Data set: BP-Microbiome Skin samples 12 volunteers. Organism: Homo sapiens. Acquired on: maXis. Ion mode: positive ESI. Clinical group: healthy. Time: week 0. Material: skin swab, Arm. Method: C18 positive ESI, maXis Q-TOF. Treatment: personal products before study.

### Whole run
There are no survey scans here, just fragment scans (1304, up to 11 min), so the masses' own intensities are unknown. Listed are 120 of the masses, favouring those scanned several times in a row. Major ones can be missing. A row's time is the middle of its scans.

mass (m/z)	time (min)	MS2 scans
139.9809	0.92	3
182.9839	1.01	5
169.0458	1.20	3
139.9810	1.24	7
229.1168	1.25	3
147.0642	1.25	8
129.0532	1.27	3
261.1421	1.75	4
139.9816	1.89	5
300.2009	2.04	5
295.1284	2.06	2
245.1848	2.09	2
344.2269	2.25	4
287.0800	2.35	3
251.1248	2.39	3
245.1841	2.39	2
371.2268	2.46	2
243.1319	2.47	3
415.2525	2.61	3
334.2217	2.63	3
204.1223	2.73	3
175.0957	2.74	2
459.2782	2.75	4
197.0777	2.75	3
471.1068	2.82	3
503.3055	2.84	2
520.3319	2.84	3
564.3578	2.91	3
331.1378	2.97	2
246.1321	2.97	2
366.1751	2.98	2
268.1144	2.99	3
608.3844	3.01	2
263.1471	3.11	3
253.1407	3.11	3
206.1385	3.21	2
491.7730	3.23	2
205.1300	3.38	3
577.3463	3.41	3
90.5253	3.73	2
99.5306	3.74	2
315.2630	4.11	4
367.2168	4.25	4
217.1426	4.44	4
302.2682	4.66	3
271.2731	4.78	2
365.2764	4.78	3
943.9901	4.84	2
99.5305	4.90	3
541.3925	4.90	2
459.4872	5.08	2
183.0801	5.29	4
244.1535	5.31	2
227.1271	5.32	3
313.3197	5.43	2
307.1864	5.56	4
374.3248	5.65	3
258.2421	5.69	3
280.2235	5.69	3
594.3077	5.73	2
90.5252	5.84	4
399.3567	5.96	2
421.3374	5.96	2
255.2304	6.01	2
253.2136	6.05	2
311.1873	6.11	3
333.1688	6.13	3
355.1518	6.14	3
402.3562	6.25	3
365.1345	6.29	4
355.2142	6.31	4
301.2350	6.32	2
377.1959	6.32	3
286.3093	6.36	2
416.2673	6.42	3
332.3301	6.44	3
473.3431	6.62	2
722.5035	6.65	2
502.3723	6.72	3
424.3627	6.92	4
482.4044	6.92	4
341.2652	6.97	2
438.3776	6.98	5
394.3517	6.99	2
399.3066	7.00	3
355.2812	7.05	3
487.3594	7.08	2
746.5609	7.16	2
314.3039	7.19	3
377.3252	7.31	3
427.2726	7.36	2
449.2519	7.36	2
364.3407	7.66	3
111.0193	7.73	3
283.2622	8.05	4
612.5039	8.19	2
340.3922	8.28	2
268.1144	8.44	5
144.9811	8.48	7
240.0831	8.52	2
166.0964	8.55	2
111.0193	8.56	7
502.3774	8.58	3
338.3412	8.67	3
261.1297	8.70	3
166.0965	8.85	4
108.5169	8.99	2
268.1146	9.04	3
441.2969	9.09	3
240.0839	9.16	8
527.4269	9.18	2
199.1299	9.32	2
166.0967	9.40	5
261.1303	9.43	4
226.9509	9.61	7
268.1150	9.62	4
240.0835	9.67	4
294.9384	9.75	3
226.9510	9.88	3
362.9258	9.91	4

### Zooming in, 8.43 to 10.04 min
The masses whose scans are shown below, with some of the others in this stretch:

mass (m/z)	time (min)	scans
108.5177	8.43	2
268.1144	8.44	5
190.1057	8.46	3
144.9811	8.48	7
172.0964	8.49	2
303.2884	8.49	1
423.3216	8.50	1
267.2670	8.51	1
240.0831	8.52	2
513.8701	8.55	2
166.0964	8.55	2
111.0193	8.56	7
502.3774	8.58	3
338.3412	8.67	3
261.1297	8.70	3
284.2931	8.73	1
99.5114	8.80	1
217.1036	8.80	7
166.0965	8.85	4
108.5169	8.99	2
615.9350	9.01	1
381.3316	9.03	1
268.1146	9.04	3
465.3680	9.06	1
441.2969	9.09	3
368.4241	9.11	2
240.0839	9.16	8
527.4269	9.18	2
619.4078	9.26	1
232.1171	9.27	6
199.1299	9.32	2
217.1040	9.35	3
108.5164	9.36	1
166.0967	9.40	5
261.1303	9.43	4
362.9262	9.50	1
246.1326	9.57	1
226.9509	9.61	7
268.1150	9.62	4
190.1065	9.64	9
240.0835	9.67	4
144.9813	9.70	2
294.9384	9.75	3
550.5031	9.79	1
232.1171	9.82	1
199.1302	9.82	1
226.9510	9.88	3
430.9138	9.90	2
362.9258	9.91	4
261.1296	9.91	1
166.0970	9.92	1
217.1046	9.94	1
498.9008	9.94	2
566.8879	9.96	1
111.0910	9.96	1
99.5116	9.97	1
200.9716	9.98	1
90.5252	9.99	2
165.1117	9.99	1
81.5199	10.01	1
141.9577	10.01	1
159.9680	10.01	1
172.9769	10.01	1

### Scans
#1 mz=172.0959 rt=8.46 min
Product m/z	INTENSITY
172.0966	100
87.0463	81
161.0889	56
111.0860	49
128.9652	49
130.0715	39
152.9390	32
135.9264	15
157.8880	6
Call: Ion formula C8H14NO3+; adduct and structure open. This scan alone may not settle the call. Some main peaks are unassigned, so the spectrum may be mixed.

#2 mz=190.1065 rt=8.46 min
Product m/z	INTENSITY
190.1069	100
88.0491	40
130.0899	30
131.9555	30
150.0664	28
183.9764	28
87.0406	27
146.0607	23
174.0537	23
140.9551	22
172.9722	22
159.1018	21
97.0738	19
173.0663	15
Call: Ion formula probably C8H16NO4+. This scan alone may not settle the call. Some main peaks are unassigned, so the spectrum may be mixed.

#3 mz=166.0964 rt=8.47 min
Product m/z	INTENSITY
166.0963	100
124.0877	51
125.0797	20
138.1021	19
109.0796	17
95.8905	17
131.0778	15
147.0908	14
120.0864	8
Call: Ion formula probably C8H12N3O+. This scan alone may not settle the call.

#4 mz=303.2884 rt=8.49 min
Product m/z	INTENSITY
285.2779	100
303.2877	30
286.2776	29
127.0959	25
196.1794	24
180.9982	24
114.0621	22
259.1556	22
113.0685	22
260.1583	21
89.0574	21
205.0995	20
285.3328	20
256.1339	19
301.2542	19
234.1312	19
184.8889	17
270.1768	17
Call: Ion formula probably C18H39O3+. Another ion of the same compound would help confirm this. Some main peaks are unassigned, so the spectrum may be mixed.

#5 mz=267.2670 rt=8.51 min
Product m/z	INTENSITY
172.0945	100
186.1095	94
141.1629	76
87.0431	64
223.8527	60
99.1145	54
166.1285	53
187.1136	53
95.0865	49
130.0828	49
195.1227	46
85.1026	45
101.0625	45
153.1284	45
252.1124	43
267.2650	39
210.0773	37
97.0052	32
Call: Ion formula probably C18H35O+. This scan alone may not settle the call. Some main peaks are unassigned, so the spectrum may be mixed.

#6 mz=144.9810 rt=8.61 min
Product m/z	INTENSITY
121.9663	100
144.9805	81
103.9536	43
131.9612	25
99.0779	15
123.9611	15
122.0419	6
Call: Reads as inorganic or metal-containing ion. Confidence 0.80.

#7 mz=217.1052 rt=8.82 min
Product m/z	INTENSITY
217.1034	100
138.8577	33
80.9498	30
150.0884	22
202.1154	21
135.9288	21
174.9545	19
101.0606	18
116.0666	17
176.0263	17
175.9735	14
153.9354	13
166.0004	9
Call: Reads as inorganic or metal-containing ion. This scan alone may not settle the call. Confidence 0.76.

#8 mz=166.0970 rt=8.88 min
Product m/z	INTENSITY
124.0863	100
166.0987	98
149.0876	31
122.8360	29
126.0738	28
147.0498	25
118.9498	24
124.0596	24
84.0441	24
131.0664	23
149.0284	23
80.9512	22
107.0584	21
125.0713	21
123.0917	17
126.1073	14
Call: Ion formula probably C8H12N3O+. This scan alone may not settle the call.

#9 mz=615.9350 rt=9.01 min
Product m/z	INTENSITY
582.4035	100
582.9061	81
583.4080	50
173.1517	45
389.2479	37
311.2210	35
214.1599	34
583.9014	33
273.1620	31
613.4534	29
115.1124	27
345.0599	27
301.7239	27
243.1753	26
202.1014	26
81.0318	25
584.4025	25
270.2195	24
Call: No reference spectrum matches. No confident formula.

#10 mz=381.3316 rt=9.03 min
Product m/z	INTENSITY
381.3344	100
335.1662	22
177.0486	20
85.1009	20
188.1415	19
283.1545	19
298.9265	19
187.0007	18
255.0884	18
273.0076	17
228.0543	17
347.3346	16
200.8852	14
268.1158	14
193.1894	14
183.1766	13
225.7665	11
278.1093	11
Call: Ion formula probably C22H46NaO3+. Another ion of the same compound would help confirm this. Some main peaks are unassigned, so the spectrum may be mixed.

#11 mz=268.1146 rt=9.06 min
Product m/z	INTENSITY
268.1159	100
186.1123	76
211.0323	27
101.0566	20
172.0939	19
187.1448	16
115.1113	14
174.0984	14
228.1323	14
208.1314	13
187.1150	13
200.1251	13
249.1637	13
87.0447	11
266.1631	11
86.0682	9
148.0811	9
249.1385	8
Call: Ion formula C11H19NNaO5+; adduct and structure open. This scan alone may not settle the call.

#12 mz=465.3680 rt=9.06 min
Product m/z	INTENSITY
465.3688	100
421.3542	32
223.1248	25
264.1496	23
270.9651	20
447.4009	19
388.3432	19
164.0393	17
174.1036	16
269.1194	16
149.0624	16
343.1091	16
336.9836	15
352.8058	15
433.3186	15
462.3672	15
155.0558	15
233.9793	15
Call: Ion formula probably C30H50NaO2+. Another ion of the same compound would help confirm this. Some main peaks are unassigned, so the spectrum may be mixed.

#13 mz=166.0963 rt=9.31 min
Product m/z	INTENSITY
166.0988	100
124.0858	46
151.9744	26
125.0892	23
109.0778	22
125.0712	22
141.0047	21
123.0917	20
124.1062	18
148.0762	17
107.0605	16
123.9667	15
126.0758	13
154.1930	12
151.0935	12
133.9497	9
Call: Ion formula C8H12N3O+; adduct and structure open. This scan alone may not settle the call.

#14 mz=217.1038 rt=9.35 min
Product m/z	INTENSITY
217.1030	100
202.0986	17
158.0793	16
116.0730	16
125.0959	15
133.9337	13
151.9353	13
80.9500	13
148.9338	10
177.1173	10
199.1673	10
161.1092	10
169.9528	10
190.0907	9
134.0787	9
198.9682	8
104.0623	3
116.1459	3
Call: Reads as inorganic or metal-containing ion. This scan alone may not settle the call. Confidence 0.74.

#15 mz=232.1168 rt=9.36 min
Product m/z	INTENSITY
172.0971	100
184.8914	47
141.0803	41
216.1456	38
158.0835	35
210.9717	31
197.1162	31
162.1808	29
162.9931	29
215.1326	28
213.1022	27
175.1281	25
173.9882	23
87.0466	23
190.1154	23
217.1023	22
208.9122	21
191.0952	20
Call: Ion formula probably C10H18NO5+. This scan alone may not settle the call. Some main peaks are unassigned, so the spectrum may be mixed.

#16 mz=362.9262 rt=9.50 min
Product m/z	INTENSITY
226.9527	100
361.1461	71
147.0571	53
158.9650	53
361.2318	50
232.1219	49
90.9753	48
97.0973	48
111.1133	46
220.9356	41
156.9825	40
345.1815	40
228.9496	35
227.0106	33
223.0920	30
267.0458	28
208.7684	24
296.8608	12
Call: Reads as salt cluster ion. This scan alone may not settle the call. Confidence 0.78.

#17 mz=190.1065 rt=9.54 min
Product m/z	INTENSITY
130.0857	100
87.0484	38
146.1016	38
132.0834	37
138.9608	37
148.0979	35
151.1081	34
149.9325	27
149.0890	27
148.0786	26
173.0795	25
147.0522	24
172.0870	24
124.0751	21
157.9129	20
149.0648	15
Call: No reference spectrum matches. No confident formula. Precursor loses NH3 to 173.0795, C2H4O2 to 130.0857.

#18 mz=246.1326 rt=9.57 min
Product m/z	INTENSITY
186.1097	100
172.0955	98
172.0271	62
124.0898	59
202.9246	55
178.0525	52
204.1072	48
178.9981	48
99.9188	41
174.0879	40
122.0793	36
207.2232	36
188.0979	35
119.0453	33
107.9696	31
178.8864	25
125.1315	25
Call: Ion formula probably C11H20NO5+. Another ion of the same compound would help confirm this. Some main peaks are unassigned, so the spectrum may be mixed.

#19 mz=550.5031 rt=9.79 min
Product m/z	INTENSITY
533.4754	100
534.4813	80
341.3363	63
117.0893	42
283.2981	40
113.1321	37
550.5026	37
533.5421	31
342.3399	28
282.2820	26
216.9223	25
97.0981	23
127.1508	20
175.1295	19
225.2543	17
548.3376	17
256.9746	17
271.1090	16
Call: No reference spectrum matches. No confident formula. Precursor loses NH3 to 533.4754. Low-mass fragments fit 113.1321 C8H17+.

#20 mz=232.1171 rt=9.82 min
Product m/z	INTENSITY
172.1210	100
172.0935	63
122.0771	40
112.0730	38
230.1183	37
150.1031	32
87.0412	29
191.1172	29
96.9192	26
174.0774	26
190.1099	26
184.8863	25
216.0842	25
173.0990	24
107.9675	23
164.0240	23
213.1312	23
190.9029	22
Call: Ion formula probably C10H18NO5+. Another ion of the same compound would help confirm this. Some main peaks are unassigned, so the spectrum may be mixed.

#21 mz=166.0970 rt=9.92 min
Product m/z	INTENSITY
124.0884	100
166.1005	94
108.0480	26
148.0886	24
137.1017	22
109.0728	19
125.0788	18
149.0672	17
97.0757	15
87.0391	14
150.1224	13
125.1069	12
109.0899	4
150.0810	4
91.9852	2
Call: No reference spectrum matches. Ranked ion formulas (unconfirmed): C8H12N3O+, score 0.60. The first would be C8H11N3O as [M+H]+.

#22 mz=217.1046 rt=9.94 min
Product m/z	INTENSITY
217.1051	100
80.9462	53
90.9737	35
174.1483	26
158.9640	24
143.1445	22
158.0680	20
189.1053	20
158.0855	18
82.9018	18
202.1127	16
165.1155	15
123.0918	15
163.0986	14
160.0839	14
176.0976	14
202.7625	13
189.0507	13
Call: Reads as inorganic or metal-containing ion. This scan alone may not settle the call. Confidence 0.78.

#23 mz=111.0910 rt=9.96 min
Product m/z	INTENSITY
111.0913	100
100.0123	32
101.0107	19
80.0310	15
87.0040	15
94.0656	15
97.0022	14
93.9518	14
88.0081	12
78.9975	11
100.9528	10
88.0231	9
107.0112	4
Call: Ion formula probably C6H11N2+. This scan alone may not settle the call.

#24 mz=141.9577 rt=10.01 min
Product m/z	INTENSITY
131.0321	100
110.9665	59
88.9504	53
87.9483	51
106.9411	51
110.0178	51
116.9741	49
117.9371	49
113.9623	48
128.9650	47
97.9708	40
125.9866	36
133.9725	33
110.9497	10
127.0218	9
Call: Reads as inorganic or metal-containing ion. This scan alone may not settle the call. Confidence 0.66.

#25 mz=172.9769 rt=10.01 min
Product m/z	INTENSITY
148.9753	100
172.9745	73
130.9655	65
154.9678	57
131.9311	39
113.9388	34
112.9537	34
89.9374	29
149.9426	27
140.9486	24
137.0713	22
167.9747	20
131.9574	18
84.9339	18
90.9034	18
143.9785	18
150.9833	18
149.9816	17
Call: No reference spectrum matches. No confident formula. Precursor loses C2H2O to 130.9655.

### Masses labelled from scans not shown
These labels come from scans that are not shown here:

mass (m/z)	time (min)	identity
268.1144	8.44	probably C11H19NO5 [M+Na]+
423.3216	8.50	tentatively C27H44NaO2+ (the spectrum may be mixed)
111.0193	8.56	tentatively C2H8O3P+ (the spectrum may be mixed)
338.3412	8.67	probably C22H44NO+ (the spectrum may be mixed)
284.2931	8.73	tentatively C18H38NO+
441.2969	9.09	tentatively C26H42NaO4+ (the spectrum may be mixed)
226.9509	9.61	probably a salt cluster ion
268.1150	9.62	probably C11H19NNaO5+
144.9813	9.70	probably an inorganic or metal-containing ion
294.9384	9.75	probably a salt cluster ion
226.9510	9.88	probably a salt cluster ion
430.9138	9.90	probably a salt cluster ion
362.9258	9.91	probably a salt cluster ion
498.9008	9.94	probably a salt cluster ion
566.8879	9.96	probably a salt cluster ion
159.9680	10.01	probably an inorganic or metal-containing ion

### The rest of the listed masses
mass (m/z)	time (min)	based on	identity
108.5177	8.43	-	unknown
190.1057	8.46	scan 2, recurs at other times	tentatively C8H16NO4+ (the spectrum may be mixed) (perhaps background, or a peak's tail)
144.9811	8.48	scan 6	probably an inorganic or metal-containing ion
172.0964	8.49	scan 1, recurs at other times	probably C8H14NO3+ (the spectrum may be mixed) (perhaps background, or a peak's tail)
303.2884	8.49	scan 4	tentatively C18H39O3+ (the spectrum may be mixed)
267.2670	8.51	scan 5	tentatively C18H35O+ (the spectrum may be mixed)
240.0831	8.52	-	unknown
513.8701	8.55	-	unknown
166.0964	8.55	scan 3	tentatively C8H12N3O+
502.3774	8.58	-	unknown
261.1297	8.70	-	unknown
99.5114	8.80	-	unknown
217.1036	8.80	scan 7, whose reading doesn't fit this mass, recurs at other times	unknown (perhaps background, or a peak's tail)
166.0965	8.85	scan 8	tentatively C8H12N3O+
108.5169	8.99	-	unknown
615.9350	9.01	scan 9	unknown
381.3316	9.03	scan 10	tentatively C22H46NaO3+ (the spectrum may be mixed)
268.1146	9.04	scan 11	probably C11H19NNaO5+
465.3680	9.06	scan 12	tentatively C30H50NaO2+ (the spectrum may be mixed)
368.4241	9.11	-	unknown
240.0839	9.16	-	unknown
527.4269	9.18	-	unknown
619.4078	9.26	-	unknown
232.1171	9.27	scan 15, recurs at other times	tentatively C10H18NO5+ (the spectrum may be mixed) (perhaps background, or a peak's tail)
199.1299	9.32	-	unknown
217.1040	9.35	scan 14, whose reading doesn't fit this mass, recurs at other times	unknown (perhaps background, or a peak's tail)
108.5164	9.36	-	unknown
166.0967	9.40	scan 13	probably C8H12N3O+
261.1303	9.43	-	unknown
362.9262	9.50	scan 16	probably a salt cluster ion
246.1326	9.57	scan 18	tentatively C11H20NO5+ (the spectrum may be mixed)
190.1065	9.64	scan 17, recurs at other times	unknown (perhaps background, or a peak's tail)
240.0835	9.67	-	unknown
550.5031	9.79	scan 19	unknown
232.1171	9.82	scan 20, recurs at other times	tentatively C10H18NO5+ (the spectrum may be mixed) (perhaps background, or a peak's tail)
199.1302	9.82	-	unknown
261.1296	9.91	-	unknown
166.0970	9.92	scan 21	unknown
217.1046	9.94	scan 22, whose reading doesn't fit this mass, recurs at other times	unknown (perhaps background, or a peak's tail)
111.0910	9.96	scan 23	tentatively C6H11N2+
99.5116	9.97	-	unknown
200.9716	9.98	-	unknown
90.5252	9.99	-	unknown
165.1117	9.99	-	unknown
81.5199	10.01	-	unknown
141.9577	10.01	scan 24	probably an inorganic or metal-containing ion
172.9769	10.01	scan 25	unknown